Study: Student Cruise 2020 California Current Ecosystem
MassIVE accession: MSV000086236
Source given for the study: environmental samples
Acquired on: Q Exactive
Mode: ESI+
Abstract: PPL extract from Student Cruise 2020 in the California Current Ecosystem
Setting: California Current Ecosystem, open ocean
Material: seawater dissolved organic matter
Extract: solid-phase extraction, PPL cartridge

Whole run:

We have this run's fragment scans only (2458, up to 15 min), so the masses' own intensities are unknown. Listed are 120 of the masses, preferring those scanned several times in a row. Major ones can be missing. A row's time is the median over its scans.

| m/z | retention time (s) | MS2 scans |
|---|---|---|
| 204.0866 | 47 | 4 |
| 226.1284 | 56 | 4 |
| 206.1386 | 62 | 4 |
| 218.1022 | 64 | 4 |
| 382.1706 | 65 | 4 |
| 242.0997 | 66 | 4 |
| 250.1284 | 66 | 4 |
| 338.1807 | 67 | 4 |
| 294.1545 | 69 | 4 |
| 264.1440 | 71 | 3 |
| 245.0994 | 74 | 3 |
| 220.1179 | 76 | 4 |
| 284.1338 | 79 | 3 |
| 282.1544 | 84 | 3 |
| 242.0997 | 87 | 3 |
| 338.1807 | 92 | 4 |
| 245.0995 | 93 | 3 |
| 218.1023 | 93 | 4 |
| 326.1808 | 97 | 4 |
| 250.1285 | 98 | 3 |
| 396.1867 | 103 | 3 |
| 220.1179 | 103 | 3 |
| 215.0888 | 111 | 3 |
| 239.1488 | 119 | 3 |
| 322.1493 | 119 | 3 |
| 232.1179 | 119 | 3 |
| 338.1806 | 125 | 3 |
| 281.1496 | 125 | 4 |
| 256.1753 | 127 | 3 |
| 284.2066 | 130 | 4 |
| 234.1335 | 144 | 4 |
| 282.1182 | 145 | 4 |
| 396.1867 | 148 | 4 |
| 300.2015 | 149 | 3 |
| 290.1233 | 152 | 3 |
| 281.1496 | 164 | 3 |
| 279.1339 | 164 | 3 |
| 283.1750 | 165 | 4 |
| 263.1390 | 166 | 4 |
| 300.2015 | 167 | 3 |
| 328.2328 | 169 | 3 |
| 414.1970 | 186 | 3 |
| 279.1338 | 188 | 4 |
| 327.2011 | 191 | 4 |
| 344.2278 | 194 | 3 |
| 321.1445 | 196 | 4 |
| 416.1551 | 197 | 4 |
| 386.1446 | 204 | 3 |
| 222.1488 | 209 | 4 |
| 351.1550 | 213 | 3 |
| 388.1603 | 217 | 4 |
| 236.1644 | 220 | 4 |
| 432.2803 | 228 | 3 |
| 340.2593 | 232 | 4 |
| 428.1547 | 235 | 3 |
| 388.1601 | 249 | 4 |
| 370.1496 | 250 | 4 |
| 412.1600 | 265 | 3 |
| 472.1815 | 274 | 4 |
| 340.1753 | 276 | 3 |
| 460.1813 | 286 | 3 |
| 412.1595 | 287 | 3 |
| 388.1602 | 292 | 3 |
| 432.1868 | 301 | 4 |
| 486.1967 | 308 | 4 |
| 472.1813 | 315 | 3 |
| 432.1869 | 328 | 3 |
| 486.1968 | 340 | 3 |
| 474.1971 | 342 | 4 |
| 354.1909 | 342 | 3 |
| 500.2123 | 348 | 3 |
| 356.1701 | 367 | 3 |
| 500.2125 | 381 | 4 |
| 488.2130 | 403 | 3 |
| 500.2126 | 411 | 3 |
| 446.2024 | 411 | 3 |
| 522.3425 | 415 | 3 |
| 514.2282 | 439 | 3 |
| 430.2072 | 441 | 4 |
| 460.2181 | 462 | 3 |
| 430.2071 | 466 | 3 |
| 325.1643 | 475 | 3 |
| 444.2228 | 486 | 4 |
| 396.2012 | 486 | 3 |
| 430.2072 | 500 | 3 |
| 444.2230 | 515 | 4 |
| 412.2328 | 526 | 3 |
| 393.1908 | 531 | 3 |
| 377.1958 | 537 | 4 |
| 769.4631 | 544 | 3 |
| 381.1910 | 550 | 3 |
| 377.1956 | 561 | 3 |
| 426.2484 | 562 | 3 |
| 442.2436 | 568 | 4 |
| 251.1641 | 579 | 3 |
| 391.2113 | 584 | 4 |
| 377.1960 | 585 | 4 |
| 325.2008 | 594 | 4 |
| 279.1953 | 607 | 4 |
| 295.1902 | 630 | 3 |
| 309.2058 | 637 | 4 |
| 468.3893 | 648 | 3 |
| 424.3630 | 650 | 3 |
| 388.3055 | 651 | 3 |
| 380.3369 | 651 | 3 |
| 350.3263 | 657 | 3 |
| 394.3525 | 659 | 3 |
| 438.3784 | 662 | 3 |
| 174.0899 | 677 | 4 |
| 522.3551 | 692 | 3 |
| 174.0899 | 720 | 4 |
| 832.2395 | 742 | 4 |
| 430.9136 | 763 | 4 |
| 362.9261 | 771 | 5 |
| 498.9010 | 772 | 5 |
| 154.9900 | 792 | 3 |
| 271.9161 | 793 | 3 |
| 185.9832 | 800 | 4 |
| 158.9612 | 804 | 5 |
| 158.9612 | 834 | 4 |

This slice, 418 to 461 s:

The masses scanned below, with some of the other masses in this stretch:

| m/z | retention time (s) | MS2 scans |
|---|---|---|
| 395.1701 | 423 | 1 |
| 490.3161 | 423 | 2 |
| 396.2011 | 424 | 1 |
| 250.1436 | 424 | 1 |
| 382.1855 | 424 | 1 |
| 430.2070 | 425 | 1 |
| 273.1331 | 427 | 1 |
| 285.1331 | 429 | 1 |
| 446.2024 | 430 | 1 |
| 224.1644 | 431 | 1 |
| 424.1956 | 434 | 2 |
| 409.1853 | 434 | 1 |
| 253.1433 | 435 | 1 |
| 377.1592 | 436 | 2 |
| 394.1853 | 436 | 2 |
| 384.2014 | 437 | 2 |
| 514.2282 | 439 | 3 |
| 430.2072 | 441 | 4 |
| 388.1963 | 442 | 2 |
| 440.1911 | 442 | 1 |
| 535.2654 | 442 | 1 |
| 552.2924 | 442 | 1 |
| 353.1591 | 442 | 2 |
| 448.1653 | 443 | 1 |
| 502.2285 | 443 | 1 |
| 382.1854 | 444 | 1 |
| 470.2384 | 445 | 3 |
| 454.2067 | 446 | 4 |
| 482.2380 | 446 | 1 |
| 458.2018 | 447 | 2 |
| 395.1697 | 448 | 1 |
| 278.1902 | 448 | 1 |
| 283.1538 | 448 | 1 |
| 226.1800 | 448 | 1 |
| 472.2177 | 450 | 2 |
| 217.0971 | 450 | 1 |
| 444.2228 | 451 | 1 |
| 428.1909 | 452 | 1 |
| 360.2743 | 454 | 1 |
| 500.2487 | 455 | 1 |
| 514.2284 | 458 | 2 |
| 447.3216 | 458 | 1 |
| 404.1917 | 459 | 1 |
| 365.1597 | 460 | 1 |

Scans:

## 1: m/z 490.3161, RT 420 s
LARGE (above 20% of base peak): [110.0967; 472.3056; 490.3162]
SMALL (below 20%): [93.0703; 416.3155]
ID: Composition C28H44NO6+; not identified further. Confidence 1.00.
Annotated peaks:
- 93.0703 = C7H9+
- 110.0967 = C7H12N+
- 472.3056 = C28H42NO5+ loss of H2O
- 490.3162 = C28H44NO6+ (precursor)

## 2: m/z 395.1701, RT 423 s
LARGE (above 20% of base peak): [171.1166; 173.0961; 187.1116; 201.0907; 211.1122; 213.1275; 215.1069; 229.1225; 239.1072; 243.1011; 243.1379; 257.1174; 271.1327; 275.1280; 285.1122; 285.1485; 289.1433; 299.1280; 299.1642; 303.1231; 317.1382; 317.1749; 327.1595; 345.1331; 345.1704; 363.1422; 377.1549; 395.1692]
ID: Ion C20H27O8+, likely [M+H]+ of C20H26O8; structure open. Confidence 0.93.
Annotated peaks:
- 171.1166 = C13H15+
- 173.0961 = C12H13O+
- 187.1116 = C13H15O+
- 201.0907 = C13H13O2+
- 211.1122 = C15H15O+
- 213.1275 = C15H17O+
- 215.1069 = C14H15O2+
- 229.1225 = C15H17O2+
- 243.1379 = C16H19O2+
- 257.1174 = C16H17O3+
- 271.1327 = C17H19O3+
- 275.1280 = C16H19O4+
- 285.1122 = C17H17O4+
- 285.1485 = C18H21O3+
- 289.1433 = C17H21O4+
- 299.1280 = C18H19O4+
- 299.1642 = C19H23O3+ loss of CH4O5
- 303.1231 = C17H19O5+ loss of C3H8O3
- 317.1382 = C18H21O5+ loss of C2H6O3
- 317.1749 = C19H25O4+ loss of CH2O4
- 345.1331 = C19H21O6+
- 395.1692 = C20H27O8+ (precursor)

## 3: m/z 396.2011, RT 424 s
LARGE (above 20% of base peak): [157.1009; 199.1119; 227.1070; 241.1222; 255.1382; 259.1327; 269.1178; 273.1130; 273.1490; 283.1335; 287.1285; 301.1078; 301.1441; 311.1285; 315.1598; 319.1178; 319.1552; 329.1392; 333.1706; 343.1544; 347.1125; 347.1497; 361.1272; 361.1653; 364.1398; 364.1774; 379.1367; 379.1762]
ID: Composition C20H30NO7+; not identified further. Confidence 1.00.
Annotated peaks:
- 157.1009 = C12H13+
- 199.1119 = C14H15O+
- 255.1382 = C17H19O2+
- 259.1327 = C16H19O3+
- 269.1178 = C17H17O3+
- 273.1490 = C17H21O3+
- 283.1335 = C18H19O3+
- 287.1285 = C17H19O4+
- 301.1078 = C17H17O5+
- 301.1441 = C18H21O4+
- 311.1285 = C19H19O4+
- 315.1598 = C19H23O4+
- 319.1178 = C17H19O6+
- 319.1552 = C18H23O5+ loss of C2H7NO2
- 329.1392 = C19H21O5+
- 333.1706 = C19H25O5+ loss of CH5NO2
- 343.1544 = C20H23O5+ loss of 2 H2O + NH3
- 347.1497 = C19H23O6+
- 361.1653 = C20H25O6+ loss of H2O + NH3
- 364.1774 = C19H26NO6+ loss of CH4O
- 379.1762 = C20H27O7+ loss of NH3

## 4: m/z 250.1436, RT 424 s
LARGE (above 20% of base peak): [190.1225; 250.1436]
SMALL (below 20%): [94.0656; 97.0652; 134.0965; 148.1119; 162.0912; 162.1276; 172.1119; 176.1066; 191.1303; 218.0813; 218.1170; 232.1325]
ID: Composition C14H20NO3+; not identified further. Confidence 1.00.
Annotated peaks:
- 94.0656 = C6H8N+
- 97.0652 = C6H9O+
- 134.0965 = C9H12N+
- 148.1119 = C10H14N+
- 162.0912 = C10H12NO+ loss of C4H8O2
- 162.1276 = C11H16N+ loss of C3H4O3
- 172.1119 = C12H14N+ loss of C2H6O3
- 176.1066 = C11H14NO+ loss of C3H6O2
- 190.1225 = C12H16NO+ loss of C2H4O2
- 191.1303 = C12H17NO+•
- 250.1436 = C14H20NO3+ (precursor)

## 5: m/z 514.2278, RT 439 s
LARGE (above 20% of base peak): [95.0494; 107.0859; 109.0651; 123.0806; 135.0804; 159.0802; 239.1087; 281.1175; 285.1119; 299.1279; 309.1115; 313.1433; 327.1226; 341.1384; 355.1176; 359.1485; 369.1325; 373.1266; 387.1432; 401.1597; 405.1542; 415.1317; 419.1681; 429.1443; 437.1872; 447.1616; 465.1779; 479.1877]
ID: Ion C24H36NO11+, likely [M+NH4]+ of C24H32O11; structure open.

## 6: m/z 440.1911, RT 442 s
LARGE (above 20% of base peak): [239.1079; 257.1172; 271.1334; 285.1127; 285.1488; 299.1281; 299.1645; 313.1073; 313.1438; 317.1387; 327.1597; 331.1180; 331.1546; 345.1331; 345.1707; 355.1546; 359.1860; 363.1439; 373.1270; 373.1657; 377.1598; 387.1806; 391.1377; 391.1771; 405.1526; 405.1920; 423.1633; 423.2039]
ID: Ion C21H30NO9+, likely [M+NH4]+ of C21H26O9; structure open. Confidence 0.98.
Annotated peaks:
- 239.1079 = C16H15O2+
- 257.1172 = C16H17O3+
- 271.1334 = C17H19O3+
- 285.1488 = C18H21O3+
- 299.1281 = C18H19O4+
- 299.1645 = C19H23O3+
- 313.1073 = C18H17O5+
- 313.1438 = C19H21O4+
- 317.1387 = C18H21O5+
- 327.1597 = C20H23O4+
- 331.1180 = C18H19O6+
- 331.1546 = C19H23O5+
- 345.1331 = C19H21O6+
- 345.1707 = C20H25O5+ loss of CH5NO4
- 363.1439 = C19H23O7+ loss of C2H7NO2
- 377.1598 = C20H25O7+ loss of CH5NO2

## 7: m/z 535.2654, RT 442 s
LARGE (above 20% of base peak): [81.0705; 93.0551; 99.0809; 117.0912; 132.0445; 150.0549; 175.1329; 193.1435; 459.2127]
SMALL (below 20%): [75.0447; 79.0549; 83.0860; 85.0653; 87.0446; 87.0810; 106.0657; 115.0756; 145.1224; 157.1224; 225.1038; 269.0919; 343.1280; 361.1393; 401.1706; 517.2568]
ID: Ion C27H39N2O9+, likely [M+H]+ of C27H38N2O9; structure open. Confidence 0.76.
Annotated peaks:
- 75.0447 = C3H7O2+
- 79.0549 = C6H7+
- 81.0705 = C6H9+
- 83.0860 = C6H11+
- 85.0653 = C5H9O+
- 87.0446 = C4H7O2+
- 87.0810 = C5H11O+
- 93.0551 = C3H9O3+
- 99.0809 = C6H11O+
- 106.0657 = C7H8N+
- 115.0756 = C6H11O2+
- 117.0912 = C6H13O2+
- 132.0445 = C8H6NO+
- 145.1224 = C8H17O2+
- 150.0549 = C8H8NO2+
- 157.1224 = C9H17O2+
- 175.1329 = C9H19O3+
- 193.1435 = C9H21O4+
- 225.1038 = C14H13N2O+
- 269.0919 = C15H13N2O3+
- 343.1280 = C15H21NO8+•
- 401.1706 = C21H25N2O6+
- 459.2127 = C24H31N2O7+ loss of C3H8O2
- 517.2568 = C27H37N2O8+ loss of H2O

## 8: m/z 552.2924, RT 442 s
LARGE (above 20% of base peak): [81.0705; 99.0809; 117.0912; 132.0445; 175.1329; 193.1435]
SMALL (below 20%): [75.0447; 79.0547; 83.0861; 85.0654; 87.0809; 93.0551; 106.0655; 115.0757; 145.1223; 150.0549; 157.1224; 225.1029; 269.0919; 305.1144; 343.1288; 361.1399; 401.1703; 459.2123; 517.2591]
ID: Appears at about the same time as scan 7, and together they fit one molecule, C27H38N2O9, as [M+H]+ there and [M+NH4]+ here. That would make the ion C27H42N3O9+.
Annotated peaks:
- 75.0447 = C3H7O2+
- 79.0547 = C6H7+
- 81.0705 = C6H9+
- 85.0654 = C5H9O+
- 93.0551 = C3H9O3+
- 99.0809 = C6H11O+
- 115.0757 = C6H11O2+
- 117.0912 = C6H13O2+
- 132.0445 = C8H6NO+
- 145.1223 = C8H17O2+
- 150.0549 = C8H8NO2+
- 157.1224 = C9H17O2+
- 175.1329 = C9H19O3+
- 193.1435 = C9H21O4+
- 225.1029 = C14H13N2O+
- 269.0919 = C15H13N2O3+
- 459.2123 = C24H31N2O7+

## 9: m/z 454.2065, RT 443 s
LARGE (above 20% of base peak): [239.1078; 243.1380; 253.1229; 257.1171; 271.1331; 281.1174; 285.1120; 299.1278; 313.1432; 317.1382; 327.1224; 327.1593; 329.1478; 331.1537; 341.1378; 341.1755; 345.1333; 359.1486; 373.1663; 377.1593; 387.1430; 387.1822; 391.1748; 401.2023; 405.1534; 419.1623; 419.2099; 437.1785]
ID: Composition C22H32NO9+; not identified further.

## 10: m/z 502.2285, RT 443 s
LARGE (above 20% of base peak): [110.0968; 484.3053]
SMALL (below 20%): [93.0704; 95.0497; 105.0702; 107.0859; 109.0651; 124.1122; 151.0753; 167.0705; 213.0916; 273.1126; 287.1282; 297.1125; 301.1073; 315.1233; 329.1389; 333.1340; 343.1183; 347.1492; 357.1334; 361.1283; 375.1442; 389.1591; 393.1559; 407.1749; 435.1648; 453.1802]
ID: Reads as calcium adduct ion (CaC18H39N4O8Na+). Confidence 0.50.

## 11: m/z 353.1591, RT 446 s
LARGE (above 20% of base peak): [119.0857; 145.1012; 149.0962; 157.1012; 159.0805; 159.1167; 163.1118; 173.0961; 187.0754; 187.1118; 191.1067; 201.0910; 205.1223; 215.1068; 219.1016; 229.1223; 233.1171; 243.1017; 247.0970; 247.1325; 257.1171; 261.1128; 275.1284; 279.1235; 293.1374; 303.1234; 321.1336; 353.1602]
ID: Ion C18H25O7+, likely [M+H]+ of C18H24O7; structure open. Confidence 0.88.
Annotated peaks:
- 119.0857 = C9H11+
- 145.1012 = C11H13+
- 149.0962 = C10H13O+
- 157.1012 = C12H13+
- 159.0805 = C11H11O+
- 159.1167 = C12H15+
- 163.1118 = C11H15O+
- 173.0961 = C12H13O+
- 187.0754 = C12H11O2+
- 187.1118 = C13H15O+
- 191.1067 = C12H15O2+
- 201.0910 = C13H13O2+
- 205.1223 = C13H17O2+
- 215.1068 = C14H15O2+
- 219.1016 = C13H15O3+
- 229.1223 = C15H17O2+
- 233.1171 = C14H17O3+
- 243.1017 = C15H15O3+
- 247.0970 = C14H15O4+
- 257.1171 = C16H17O3+
- 261.1128 = C15H17O4+ loss of C3H8O3
- 275.1284 = C16H19O4+ loss of C2H6O3
- 279.1235 = C15H19O5+ loss of C3H6O2
- 303.1234 = C17H19O5+
- 321.1336 = C17H21O6+ loss of CH4O
- 353.1602 = C18H25O7+ (precursor)

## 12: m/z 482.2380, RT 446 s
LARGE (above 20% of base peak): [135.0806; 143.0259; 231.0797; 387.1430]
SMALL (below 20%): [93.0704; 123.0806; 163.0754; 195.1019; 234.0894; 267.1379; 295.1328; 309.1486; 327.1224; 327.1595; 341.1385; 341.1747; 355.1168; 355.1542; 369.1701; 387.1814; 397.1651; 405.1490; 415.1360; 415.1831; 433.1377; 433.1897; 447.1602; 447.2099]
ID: Composition C24H36NO9+; not identified further. This scan alone may not settle the call.

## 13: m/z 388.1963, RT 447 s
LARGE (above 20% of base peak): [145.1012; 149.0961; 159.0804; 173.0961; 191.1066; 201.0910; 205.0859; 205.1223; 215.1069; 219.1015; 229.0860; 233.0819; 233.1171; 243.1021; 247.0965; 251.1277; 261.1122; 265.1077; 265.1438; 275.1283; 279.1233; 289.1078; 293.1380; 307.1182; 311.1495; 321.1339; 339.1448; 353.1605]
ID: Ion C18H30NO8+, likely [M+NH4]+ of C18H26O8; structure open. Confidence 0.99.
Annotated peaks:
- 145.1012 = C11H13+
- 149.0961 = C10H13O+
- 159.0804 = C11H11O+
- 173.0961 = C12H13O+
- 191.1066 = C12H15O2+
- 201.0910 = C13H13O2+
- 205.0859 = C12H13O3+
- 205.1223 = C13H17O2+
- 243.1021 = C15H15O3+
- 251.1277 = C14H19O4+
- 261.1122 = C15H17O4+
- 265.1438 = C15H21O4+
- 275.1283 = C16H19O4+
- 279.1233 = C15H19O5+
- 289.1078 = C16H17O5+
- 307.1182 = C16H19O6+
- 311.1495 = C16H23O6+ loss of C2H7NO2
- 321.1339 = C17H21O6+
- 339.1448 = C17H23O7+
- 353.1605 = C18H25O7+ loss of H2O + NH3

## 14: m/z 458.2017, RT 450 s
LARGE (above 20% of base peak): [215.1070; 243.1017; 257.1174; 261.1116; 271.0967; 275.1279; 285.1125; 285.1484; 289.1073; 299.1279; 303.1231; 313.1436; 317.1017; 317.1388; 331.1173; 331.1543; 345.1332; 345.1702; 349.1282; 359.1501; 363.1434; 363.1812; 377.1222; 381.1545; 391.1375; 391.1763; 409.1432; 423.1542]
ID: Ion C21H32NO10+, likely [M+NH4]+ of C21H28O10; structure open. Confidence 0.99.
Annotated peaks:
- 215.1070 = C14H15O2+
- 243.1017 = C15H15O3+
- 275.1279 = C16H19O4+
- 285.1484 = C18H21O3+
- 299.1279 = C18H19O4+
- 313.1436 = C19H21O4+
- 317.1388 = C18H21O5+
- 331.1543 = C19H23O5+
- 345.1332 = C19H21O6+
- 345.1702 = C20H25O5+
- 349.1282 = C18H21O7+
- 359.1501 = C20H23O6+
- 363.1812 = C20H27O6+ loss of CH5NO4
- 381.1545 = C19H25O8+ loss of C2H7NO2

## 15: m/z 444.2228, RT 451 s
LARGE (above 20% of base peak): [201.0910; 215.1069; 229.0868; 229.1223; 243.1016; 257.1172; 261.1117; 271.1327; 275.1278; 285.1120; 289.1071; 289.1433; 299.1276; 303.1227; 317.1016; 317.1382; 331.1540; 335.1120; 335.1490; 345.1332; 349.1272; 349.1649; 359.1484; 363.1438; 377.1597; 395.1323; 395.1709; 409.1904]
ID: Ion C21H34NO9+, likely [M+NH4]+ of C21H30O9; structure open.

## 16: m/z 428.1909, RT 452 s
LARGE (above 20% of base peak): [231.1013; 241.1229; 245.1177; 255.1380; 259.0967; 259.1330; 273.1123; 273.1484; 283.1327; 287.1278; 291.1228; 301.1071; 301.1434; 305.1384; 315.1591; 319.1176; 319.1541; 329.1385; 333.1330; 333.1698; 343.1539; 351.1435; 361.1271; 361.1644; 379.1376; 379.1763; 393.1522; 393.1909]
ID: Ion C20H30NO9+, likely [M+NH4]+ of C20H26O9; structure open. Confidence 0.98.
Annotated peaks:
- 231.1013 = C14H15O3+
- 245.1177 = C15H17O3+
- 255.1380 = C17H19O2+
- 259.1330 = C16H19O3+
- 273.1484 = C17H21O3+
- 283.1327 = C18H19O3+
- 287.1278 = C17H19O4+
- 291.1228 = C16H19O5+
- 301.1071 = C17H17O5+
- 301.1434 = C18H21O4+
- 305.1384 = C17H21O5+
- 315.1591 = C19H23O4+
- 319.1176 = C17H19O6+
- 319.1541 = C18H23O5+
- 329.1385 = C19H21O5+
- 333.1698 = C19H25O5+ loss of CH5NO4

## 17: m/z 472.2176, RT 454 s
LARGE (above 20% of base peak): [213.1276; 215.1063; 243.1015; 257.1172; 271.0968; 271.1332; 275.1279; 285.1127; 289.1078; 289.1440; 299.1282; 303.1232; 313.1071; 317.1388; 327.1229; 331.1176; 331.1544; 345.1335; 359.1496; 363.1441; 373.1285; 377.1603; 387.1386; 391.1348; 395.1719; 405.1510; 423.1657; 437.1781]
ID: Composition C22H34NO10+; not identified further. Confidence 0.99.
Annotated peaks:
- 213.1276 = C15H17O+
- 215.1063 = C14H15O2+
- 243.1015 = C15H15O3+
- 257.1172 = C16H17O3+
- 275.1279 = C16H19O4+
- 289.1440 = C17H21O4+
- 327.1229 = C19H19O5+
- 331.1544 = C19H23O5+
- 345.1335 = C19H21O6+
- 359.1496 = C20H23O6+
- 363.1441 = C19H23O7+
- 373.1285 = C20H21O7+
- 377.1603 = C20H25O7+
- 395.1719 = C20H27O8+ loss of C2H7NO2
- 423.1657 = C21H27O9+

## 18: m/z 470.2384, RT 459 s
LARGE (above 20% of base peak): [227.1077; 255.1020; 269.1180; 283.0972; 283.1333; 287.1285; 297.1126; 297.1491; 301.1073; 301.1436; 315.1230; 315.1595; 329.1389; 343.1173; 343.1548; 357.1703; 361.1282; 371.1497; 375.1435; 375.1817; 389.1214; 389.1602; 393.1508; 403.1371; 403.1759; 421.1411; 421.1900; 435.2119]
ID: Ion C23H36NO9+, likely [M+NH4]+ of C23H32O9; structure open. Much of the strong signal is not assigned to this ion.

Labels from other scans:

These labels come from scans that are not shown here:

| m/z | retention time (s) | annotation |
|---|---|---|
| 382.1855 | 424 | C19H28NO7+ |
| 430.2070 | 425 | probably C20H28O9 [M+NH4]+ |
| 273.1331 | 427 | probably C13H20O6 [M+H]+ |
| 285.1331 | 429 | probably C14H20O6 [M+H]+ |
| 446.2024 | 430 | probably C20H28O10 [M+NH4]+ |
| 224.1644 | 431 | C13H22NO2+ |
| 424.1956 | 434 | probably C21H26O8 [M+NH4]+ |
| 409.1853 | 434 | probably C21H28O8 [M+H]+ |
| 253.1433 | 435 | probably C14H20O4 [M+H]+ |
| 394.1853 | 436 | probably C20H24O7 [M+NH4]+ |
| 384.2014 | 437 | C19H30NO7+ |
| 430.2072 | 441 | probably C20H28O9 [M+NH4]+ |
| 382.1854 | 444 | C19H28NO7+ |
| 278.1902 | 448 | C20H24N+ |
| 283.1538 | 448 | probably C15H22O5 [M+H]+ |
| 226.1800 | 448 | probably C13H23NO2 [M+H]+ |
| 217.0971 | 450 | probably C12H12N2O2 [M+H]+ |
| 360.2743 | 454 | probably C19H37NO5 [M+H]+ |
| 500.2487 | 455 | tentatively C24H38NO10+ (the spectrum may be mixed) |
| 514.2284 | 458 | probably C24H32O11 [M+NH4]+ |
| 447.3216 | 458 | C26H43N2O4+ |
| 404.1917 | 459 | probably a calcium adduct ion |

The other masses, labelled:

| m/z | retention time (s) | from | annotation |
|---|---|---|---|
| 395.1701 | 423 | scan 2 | probably C20H26O8 [M+H]+ |
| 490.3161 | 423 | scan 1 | C28H44NO6+ |
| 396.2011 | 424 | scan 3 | C20H30NO7+ |
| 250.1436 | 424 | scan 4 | C14H20NO3+ |
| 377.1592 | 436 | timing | probably [M+H]+ of the molecule that gives 394.1853 (C20H24O7) |
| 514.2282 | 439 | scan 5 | probably C24H32O11 [M+NH4]+ |
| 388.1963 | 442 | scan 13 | probably C18H26O8 [M+NH4]+ |
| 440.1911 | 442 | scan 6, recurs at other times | probably C21H26O9 [M+NH4]+ (perhaps background, or a peak's tail) |
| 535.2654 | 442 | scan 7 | probably C27H38N2O9 [M+H]+ |
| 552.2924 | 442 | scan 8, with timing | probably [M+NH4]+ of the molecule that gives 535.2654 (C27H38N2O9) |
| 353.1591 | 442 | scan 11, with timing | probably [M+H-H2O]+ of the molecule that gives 388.1963 (C18H26O8) |
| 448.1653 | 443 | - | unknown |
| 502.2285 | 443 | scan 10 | probably a calcium adduct ion |
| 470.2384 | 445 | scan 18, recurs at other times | probably C23H32O9 [M+NH4]+ (the spectrum may be mixed) (perhaps background, or a peak's tail) |
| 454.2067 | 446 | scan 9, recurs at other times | probably C22H32NO9+ (perhaps background, or a peak's tail) |
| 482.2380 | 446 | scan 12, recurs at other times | probably C24H36NO9+ (perhaps background, or a peak's tail) |
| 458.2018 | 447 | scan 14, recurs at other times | probably C21H28O10 [M+NH4]+ (perhaps background, or a peak's tail) |
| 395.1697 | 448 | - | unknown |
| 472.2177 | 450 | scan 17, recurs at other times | C22H34NO10+ (perhaps background, or a peak's tail) |
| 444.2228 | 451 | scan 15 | probably C21H30O9 [M+NH4]+ |
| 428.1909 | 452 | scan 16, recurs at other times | probably C20H26O9 [M+NH4]+ (perhaps background, or a peak's tail) |
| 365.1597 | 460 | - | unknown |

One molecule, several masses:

- At 436 s, 2 masses probably come from one molecule, C20H24O7: 394.1853 [M+NH4]+ and 377.1592 [M+H]+.
- At 442 s, 2 masses probably come from one molecule, C18H26O8: 388.1963 [M+NH4]+ and 353.1591 [M+H-H2O]+.
- At 442 s, 2 masses probably come from one molecule, C27H38N2O9: 535.2654 [M+H]+ and 552.2924 [M+NH4]+.